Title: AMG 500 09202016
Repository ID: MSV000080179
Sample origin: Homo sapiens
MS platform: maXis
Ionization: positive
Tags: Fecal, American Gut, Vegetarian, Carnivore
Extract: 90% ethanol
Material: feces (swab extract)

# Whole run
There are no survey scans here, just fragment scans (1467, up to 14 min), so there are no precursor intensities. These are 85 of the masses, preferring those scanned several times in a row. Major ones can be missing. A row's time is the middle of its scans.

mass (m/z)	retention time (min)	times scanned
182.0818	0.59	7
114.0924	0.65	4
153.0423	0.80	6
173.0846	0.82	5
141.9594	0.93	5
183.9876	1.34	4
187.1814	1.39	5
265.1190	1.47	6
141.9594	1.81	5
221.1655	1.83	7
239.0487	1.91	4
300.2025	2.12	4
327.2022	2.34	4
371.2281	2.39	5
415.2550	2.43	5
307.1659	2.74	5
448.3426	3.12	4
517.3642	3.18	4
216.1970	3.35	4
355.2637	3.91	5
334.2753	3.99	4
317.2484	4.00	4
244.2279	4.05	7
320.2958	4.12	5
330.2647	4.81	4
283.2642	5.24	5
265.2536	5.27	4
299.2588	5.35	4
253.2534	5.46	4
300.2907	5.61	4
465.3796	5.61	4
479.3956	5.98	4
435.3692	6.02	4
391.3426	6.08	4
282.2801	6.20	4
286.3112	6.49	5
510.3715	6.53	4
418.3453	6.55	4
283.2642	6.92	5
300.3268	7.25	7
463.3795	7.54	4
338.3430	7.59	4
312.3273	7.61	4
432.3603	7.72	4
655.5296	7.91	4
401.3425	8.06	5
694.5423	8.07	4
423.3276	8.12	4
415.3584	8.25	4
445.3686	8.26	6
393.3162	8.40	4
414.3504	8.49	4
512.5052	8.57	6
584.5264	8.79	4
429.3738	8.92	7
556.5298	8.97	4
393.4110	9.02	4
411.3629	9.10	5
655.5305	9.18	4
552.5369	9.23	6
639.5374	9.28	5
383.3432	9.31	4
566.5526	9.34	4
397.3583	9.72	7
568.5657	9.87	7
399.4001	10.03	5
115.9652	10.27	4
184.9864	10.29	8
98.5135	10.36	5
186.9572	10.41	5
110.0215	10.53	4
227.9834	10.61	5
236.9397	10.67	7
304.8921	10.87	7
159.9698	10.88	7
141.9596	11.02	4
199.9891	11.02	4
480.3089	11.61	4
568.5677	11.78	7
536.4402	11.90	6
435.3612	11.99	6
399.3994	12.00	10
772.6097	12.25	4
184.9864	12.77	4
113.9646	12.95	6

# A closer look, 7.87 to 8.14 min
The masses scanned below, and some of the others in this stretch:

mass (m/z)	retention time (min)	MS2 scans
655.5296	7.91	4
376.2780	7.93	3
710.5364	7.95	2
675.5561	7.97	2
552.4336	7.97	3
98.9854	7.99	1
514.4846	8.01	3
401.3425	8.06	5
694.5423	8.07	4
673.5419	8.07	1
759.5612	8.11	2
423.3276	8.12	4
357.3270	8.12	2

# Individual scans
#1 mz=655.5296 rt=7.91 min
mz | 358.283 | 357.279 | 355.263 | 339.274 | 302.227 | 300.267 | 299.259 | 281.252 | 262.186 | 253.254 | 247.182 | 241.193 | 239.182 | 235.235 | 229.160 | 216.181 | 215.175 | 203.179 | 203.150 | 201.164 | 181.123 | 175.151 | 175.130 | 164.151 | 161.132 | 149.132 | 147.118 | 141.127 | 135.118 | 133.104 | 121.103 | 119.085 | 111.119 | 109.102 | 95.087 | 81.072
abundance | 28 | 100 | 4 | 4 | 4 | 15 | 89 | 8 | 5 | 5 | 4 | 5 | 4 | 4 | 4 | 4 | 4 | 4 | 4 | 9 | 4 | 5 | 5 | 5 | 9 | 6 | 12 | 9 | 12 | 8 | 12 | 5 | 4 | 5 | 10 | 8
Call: [M+H]+ of C42H70O5; probably CCCCCC=CCC=CCCCCCCCC(=O)OC1CCC2(C)C(CCC3C2CC(O)C2(C)C(C(C)CCC(=O)O)CCC32)C1 or a near isomer.
Ranked candidates for C42H70O5 [M+H]+: CCCCCC=CCC=CCCCCCCCC(=O)OC1CCC2(C)C(CCC3C2CC(O)C2(C)C(C(C)CCC(=O)O)CCC32)C1 0.43; CCCCCC=CCC=CCCCCCCCC(=O)OC1CCC2(C)C(C1)CC(O)C1C2CCC2(C)C(C(C)CCC(=O)O)CCC12 (in silico) 0.07; other 0.50
Peak formulas, by exact mass: 95.087 C7H11+; 109.102 C8H13+; 135.118 C10H15+; 141.127 C9H17O+; 147.118 C11H15+; 201.164 C15H21+; 239.182 C18H23+; 253.254 C17H33O+; 299.259 C18H35O3+; 357.279 C24H37O2+

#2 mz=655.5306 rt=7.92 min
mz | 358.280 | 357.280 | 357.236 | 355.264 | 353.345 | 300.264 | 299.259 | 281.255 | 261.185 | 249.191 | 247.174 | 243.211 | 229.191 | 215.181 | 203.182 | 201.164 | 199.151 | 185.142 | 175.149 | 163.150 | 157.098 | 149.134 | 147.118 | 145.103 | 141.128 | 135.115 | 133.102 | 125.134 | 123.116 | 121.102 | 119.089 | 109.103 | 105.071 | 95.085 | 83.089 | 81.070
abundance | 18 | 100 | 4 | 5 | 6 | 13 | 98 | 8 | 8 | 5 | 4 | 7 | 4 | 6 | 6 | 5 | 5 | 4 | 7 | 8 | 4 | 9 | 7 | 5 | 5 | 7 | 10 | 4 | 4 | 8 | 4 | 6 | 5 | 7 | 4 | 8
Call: [M+H]+ of C42H70O5; probably CCCCCC=CCC=CCCCCCCCC(=O)OC1CCC2(C)C(CCC3C2CC(O)C2(C)C(C(C)CCC(=O)O)CCC32)C1 or a near isomer.
Ranked candidates for C42H70O5 [M+H]+: CCCCCC=CCC=CCCCCCCCC(=O)OC1CCC2(C)C(CCC3C2CC(O)C2(C)C(C(C)CCC(=O)O)CCC32)C1 0.43; CCCCCC=CCC=CCCCCCCCC(=O)OC1CCC2(C)C(C1)CC(O)C1C2CCC2(C)C(C(C)CCC(=O)O)CCC12 (in silico) 0.07; other 0.50
Peak formulas, by exact mass: 81.070 C6H9+; 95.085 C7H11+; 105.071 C8H9+; 121.102 C9H13+; 125.134 C9H17+; 133.102 C10H13+; 141.128 C9H17O+; 145.103 C11H13+; 147.118 C11H15+; 149.134 C11H17+; 175.149 C13H19+; 215.181 C16H23+; 299.259 C18H35O3+; 353.345 C23H45O2+; 355.264 C24H35O2+; 357.280 C24H37O2+

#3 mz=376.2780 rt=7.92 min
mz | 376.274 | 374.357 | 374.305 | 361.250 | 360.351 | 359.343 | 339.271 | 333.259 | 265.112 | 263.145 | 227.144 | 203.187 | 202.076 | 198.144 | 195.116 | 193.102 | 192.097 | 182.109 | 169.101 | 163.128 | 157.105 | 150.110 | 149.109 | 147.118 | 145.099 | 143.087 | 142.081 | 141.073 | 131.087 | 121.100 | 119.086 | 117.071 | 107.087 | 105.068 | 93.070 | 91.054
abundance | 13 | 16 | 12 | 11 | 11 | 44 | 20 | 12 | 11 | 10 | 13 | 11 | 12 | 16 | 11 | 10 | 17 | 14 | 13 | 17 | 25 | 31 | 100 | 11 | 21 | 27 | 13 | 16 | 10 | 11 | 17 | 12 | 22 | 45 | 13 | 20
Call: Low-mass fragments fit 169.101 C13H13+, 147.118 C11H15+, 143.087 C11H11+, 119.086 C9H11+, 117.071 C9H9+, 93.070 C7H9+, 91.054 C7H7+. Often a marker: 91.054 (benzyl or tropylium); isomers are possible. No confident formula. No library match.

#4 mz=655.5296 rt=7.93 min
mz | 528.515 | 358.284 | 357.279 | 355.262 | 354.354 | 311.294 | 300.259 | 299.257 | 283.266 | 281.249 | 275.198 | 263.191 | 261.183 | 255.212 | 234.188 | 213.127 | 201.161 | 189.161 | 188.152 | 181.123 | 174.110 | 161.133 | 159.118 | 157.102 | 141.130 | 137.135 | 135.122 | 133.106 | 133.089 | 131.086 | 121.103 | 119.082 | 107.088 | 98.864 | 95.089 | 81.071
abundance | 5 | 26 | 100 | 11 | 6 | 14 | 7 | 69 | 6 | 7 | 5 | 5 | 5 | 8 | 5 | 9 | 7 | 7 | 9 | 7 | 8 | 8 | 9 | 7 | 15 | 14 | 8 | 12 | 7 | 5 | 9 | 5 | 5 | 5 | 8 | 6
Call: Ion formula C37H71N2O7+; adduct and structure open. A better scan would help confirm this.

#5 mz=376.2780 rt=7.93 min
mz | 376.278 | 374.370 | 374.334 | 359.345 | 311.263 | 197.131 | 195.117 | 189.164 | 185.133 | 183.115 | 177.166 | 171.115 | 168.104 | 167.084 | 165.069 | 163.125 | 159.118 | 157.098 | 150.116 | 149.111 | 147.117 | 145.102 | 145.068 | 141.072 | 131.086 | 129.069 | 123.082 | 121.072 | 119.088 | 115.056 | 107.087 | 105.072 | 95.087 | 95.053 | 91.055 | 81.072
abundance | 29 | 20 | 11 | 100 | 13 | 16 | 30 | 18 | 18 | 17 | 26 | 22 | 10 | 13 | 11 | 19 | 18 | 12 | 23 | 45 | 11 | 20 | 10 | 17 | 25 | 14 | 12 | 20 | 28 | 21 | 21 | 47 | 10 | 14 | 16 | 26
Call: Low-mass fragments fit 159.118 C12H15+, 147.117 C11H15+, 145.102 C11H13+, 141.072 C11H9+, 131.086 C10H11+, 123.082 C8H11O+, 107.087 C8H11+, 95.087 C7H11+, 91.055 C7H7+. Often a marker: 91.055 (benzyl or tropylium); isomers are possible. No confident formula. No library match.

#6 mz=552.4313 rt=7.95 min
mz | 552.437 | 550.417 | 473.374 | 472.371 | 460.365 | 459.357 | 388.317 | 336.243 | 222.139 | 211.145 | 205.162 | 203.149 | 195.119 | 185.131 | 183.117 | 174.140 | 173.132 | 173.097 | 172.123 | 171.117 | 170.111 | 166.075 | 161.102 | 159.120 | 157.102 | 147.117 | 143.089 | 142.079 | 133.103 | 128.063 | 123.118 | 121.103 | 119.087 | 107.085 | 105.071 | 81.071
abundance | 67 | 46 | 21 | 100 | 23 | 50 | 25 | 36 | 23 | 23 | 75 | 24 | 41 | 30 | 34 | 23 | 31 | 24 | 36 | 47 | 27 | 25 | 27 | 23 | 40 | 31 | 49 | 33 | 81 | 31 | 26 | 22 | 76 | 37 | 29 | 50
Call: Low-mass fragments fit 157.102 C12H13+, 147.117 C11H15+, 133.103 C10H13+, 123.118 C9H15+, 119.087 C9H11+, 105.071 C8H9+. No confident formula. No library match.

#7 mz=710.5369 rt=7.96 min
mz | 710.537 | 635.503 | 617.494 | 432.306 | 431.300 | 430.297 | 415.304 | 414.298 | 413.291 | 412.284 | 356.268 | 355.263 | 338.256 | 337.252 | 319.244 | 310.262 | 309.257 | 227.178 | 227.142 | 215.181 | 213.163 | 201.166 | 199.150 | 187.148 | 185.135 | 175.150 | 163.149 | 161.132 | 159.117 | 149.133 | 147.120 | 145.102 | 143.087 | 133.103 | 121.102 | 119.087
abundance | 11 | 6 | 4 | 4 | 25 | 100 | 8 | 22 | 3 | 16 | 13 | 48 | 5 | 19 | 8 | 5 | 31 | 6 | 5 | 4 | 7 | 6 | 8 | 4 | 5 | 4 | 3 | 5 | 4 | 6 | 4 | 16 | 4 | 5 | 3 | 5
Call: Ion C44H72NO6+, likely [M+H]+ of C44H71NO6; structure open. Class: Steroids and steroid derivatives.
Ranked candidates for C44H71NO6 [M+H]+: CCCCCC=CCC=CCCCCCCCC(=O)OC1CCC2(C)C(CCC3C2CC(=O)C2(C)C(C(C)CCC(=O)NCC(=O)O)CCC32)C1 (in silico) 0.17; other 0.83
Peak formulas, by exact mass: 119.087 C9H11+; 133.103 C10H13+; 145.102 C11H13+; 149.133 C11H17+; 175.150 C13H19+; 199.150 C15H19+; 201.166 C15H21+; 215.181 C16H23+; 319.244 C24H31+; 355.263 C24H35O2+; 412.284 C23H40O6+•; 430.297 C26H40NO4+; 710.537 C44H72NO6+ precursor

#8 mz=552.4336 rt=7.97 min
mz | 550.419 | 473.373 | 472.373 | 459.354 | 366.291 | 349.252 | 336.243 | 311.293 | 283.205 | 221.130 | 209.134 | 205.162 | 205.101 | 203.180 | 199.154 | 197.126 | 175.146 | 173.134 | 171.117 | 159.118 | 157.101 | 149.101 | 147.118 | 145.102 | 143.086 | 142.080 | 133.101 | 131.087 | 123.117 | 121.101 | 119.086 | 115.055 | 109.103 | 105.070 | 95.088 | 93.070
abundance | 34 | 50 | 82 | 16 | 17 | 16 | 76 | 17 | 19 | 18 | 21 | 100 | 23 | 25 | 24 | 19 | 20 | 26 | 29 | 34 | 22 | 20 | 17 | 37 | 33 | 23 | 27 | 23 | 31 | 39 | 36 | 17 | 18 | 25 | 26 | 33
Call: Low-mass fragments fit 171.117 C13H15+, 159.118 C12H15+, 147.118 C11H15+, 145.102 C11H13+, 143.086 C11H11+, 133.101 C10H13+, 131.087 C10H11+, 123.117 C9H15+, 119.086 C9H11+, 115.055 C9H7+, 109.103 C8H13+, 105.070 C8H9+, 93.070 C7H9+. No confident formula. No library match.

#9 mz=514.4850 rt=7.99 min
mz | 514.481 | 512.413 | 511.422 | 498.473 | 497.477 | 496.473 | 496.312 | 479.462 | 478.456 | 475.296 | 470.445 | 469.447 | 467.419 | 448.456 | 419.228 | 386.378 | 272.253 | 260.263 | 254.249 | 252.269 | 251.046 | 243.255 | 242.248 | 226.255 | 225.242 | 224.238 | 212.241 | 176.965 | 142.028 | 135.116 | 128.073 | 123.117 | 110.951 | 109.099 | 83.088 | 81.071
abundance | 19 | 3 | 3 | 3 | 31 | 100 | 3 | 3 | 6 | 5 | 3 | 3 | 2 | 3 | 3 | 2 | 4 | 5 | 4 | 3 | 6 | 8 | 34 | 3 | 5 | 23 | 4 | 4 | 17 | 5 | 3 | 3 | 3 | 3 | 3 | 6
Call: Ion C31H64NO4+, likely [M+H]+ of C31H63NO4; structure open. A better scan would help confirm this.
Peak formulas, by exact mass: 81.071 C6H9+; 224.238 C15H30N+; 496.473 C31H62NO3+ (loss of H2O); 514.481 C31H64NO4+ precursor

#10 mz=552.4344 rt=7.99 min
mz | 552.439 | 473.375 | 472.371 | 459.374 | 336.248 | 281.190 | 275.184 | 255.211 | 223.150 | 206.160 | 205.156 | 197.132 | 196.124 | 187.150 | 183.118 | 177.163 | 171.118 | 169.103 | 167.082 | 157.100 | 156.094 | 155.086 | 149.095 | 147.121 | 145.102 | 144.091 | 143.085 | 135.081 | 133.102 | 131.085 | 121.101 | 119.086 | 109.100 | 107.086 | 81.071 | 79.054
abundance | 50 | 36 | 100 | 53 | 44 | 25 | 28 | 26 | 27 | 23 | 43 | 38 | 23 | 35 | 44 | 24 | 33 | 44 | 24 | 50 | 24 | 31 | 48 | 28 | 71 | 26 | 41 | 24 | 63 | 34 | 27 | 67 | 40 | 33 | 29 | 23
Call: Low-mass fragments fit 171.118 C13H15+, 169.103 C13H13+, 155.086 C12H11+, 145.102 C11H13+, 133.102 C10H13+, 119.086 C9H11+, 107.086 C8H11+, 81.071 C6H9+, 79.054 C6H7+. No confident formula. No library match.

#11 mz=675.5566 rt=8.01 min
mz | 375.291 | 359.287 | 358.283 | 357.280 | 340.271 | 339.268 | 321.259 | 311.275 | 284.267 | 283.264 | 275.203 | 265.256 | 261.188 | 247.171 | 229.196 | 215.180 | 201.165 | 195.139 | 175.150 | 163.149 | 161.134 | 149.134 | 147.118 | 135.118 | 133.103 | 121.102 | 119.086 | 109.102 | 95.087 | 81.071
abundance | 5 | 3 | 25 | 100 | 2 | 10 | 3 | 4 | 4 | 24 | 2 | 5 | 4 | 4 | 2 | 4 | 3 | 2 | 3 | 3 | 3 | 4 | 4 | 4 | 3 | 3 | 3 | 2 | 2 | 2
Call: Ion C42H75O6+, likely [M+H]+ of C42H74O6; structure open.
Ranked candidates for C42H74O6 [M+H]+: CCCCCCC(O)CCCCCCCCCCC(=O)OC1CCC2(C)C(CCC3C2CC(O)C2(C)C(C(C)CCC(=O)O)CCC32)C1 (in silico) 0.08; CCCCCCC(O)CCCCCCCCCCC(=O)OC1CCC2(C)C(C1)CC(O)C1C2CCC2(C)C(C(C)CCC(=O)O)CCC12 (in silico) 0.06; other 0.86
Peak formulas, by exact mass: 147.118 C11H15+; 215.180 C16H23+; 261.188 C17H25O2+; 283.264 C18H35O2+; 357.280 C24H37O2+; 375.291 C24H39O3+

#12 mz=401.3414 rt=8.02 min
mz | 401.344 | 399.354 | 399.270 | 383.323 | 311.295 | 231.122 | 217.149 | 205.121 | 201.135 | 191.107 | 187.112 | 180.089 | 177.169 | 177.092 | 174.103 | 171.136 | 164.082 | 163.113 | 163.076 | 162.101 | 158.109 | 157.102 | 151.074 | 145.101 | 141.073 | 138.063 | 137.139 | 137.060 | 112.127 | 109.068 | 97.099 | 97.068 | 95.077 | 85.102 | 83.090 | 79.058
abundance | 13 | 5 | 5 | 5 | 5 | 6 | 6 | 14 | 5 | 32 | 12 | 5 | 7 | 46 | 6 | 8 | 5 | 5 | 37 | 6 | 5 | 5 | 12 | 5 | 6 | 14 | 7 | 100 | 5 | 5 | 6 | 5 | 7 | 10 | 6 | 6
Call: Ion formula C27H45O2+; adduct and structure open.
Ranked candidates for C27H44O2 [M+H]+: CC(=CCCC1(C)CCc2cc(O)cc(C)c2O1)CCCC(C)CCCC(C)C 0.14; CC(=CCCC(C)CCCC1(C)CCc2cc(O)cc(C)c2O1)CCCC(C)C 0.13; CC(C)=CCCC(C)CCCC(C)CCCC1(C)CCc2cc(O)cc(C)c2O1 0.08; other 0.65
Peak formulas, by exact mass: 85.102 C6H13+; 137.060 C8H9O2+; 157.102 C12H13+; 163.076 C10H11O2+; 163.113 C11H15O+; 177.092 C11H13O2+; 187.112 C13H15O+; 191.107 C12H15O2+; 311.295 C20H39O2+ (loss of C7H6); 401.344 C27H45O2+ precursor

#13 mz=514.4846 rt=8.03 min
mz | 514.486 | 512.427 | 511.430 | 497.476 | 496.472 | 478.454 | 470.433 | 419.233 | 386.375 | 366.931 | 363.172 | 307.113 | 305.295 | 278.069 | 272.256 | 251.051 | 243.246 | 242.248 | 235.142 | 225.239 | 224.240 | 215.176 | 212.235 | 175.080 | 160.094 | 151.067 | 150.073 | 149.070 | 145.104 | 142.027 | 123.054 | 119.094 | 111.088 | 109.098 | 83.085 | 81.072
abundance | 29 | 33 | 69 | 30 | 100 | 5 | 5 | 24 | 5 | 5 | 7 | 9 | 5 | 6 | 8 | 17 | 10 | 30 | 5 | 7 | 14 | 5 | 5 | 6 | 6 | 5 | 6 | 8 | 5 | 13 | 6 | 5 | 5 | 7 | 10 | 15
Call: Ion formula C31H64NO4+; adduct and structure open.

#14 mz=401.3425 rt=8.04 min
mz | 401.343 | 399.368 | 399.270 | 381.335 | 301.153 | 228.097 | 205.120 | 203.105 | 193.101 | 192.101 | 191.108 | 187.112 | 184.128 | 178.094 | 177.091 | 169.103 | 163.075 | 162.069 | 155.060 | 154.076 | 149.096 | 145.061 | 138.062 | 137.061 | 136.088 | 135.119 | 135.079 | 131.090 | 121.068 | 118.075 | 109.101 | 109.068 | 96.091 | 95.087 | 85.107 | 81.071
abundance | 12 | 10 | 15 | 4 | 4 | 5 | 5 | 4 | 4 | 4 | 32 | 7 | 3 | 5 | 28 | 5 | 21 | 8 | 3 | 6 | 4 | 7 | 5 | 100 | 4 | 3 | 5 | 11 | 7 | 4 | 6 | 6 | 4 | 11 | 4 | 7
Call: Ion C27H45O2+, likely [M+H]+ of C27H44O2; structure open.
Ranked candidates for C27H44O2 [M+H]+: 2,8-dimethyl-2-(4,8,12-trimethyltridecyl)chromen-6-ol, Cc1cc(O)cc2c1OC(C)(CCCC(C)CCCC(C)CCCC(C)C)C=C2 0.19; CC(=CCCC1(C)CCc2cc(O)cc(C)c2O1)CCCC(C)CCCC(C)C 0.14; CC(=CCCC(C)CCCC1(C)CCc2cc(O)cc(C)c2O1)CCCC(C)C 0.11; CC(C)=CCCC(C)CCCC(C)CCCC1(C)CCc2cc(O)cc(C)c2O1 0.07; other 0.49
Peak formulas, by exact mass: 81.071 C6H9+; 95.087 C7H11+; 109.101 C8H13+; 137.061 C8H9O2+; 169.103 C13H13+; 187.112 C13H15O+; 191.108 C12H15O2+; 401.343 C27H45O2+ precursor

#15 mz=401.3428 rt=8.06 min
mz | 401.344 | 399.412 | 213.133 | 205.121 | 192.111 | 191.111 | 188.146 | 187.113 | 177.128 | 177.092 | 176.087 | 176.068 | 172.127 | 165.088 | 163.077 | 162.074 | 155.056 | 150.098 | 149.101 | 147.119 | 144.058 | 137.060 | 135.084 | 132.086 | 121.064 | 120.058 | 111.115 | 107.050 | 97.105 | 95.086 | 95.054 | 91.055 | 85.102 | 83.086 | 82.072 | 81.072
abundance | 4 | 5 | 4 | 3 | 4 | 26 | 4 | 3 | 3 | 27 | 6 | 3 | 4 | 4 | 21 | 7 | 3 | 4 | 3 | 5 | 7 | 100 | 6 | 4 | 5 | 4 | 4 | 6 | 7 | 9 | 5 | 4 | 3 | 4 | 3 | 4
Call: Ion C27H45O2+, likely [M+H]+ of C27H44O2; structure open.
Ranked candidates for C27H44O2 [M+H]+: 2,8-dimethyl-2-(4,8,12-trimethyltridecyl)chromen-6-ol, Cc1cc(O)cc2c1OC(C)(CCCC(C)CCCC(C)CCCC(C)C)C=C2 0.31; CC(=CCCC(C)CCCC1(C)CCc2cc(O)cc(C)c2O1)CCCC(C)C 0.13; CC(=CCCC1(C)CCc2cc(O)cc(C)c2O1)CCCC(C)CCCC(C)C 0.09; CC(C)=CCCC(C)CCCC(C)CCCC1(C)CCc2cc(O)cc(C)c2O1 0.08; other 0.39
Peak formulas, by exact mass: 95.086 C7H11+; 107.050 C7H7O+; 137.060 C8H9O2+; 163.077 C10H11O2+; 177.092 C11H13O2+; 401.344 C27H45O2+ precursor

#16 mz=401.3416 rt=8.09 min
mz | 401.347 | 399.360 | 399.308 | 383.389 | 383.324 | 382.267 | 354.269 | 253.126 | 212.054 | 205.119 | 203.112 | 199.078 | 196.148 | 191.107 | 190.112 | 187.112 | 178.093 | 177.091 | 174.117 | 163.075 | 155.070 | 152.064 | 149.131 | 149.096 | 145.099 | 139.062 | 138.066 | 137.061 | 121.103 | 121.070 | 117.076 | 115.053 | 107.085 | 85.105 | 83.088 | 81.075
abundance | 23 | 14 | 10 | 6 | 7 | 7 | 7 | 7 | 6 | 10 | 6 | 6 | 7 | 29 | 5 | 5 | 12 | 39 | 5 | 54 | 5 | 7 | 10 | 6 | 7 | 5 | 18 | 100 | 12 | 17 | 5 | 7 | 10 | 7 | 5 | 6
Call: Ion C27H45O2+, likely [M+H]+ of C27H44O2; structure open.
Ranked candidates for C27H44O2 [M+H]+: CC(=CCCC1(C)CCc2cc(O)cc(C)c2O1)CCCC(C)CCCC(C)C 0.19; CC(=CCCC(C)CCCC1(C)CCc2cc(O)cc(C)c2O1)CCCC(C)C 0.19; CC(C)=CCCC(C)CCCC(C)CCCC1(C)CCc2cc(O)cc(C)c2O1 0.16; Cc1cc(O)cc2c1OC(C)(C=CCC(C)CCCC(C)CCCC(C)C)CC2 0.09; other 0.37
Peak formulas, by exact mass: 121.103 C9H13+; 137.061 C8H9O2+; 177.091 C11H13O2+; 191.107 C12H15O2+; 401.347 C27H45O2+ precursor

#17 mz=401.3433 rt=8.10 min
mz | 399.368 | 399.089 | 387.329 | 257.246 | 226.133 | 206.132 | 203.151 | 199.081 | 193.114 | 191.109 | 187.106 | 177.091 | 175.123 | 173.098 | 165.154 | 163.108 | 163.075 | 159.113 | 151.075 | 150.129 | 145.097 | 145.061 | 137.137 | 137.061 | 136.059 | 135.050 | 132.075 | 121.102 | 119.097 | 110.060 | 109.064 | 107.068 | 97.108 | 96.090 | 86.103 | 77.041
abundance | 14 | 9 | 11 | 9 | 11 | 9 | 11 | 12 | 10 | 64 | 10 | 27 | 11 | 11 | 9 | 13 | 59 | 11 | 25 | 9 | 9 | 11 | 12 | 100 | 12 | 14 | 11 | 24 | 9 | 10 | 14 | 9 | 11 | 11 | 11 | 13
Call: Best ion formula, uncertain: C27H45O2+.

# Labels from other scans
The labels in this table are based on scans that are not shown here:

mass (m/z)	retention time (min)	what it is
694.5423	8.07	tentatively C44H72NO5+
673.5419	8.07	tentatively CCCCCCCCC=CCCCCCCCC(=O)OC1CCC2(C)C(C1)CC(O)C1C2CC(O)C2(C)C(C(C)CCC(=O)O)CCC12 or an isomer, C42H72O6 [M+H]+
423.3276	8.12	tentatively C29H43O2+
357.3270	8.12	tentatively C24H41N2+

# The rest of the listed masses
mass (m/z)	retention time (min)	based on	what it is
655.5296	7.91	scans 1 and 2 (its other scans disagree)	likely CCCCCC=CCC=CCCCCCCCC(=O)OC1CCC2(C)C(CCC3C2CC(O)C2(C)C(C(C)CCC(=O)O)CCC32)C1 or an isomer, C42H70O5 [M+H]+
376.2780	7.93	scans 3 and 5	no label
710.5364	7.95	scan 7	probably C44H71NO6 [M+H]+
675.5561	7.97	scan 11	probably C42H74O6 [M+H]+
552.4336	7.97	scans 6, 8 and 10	no label
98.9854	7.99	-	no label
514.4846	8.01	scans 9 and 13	probably C31H63NO4 [M+H]+
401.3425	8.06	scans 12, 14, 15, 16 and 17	probably C27H44O2 [M+H]+
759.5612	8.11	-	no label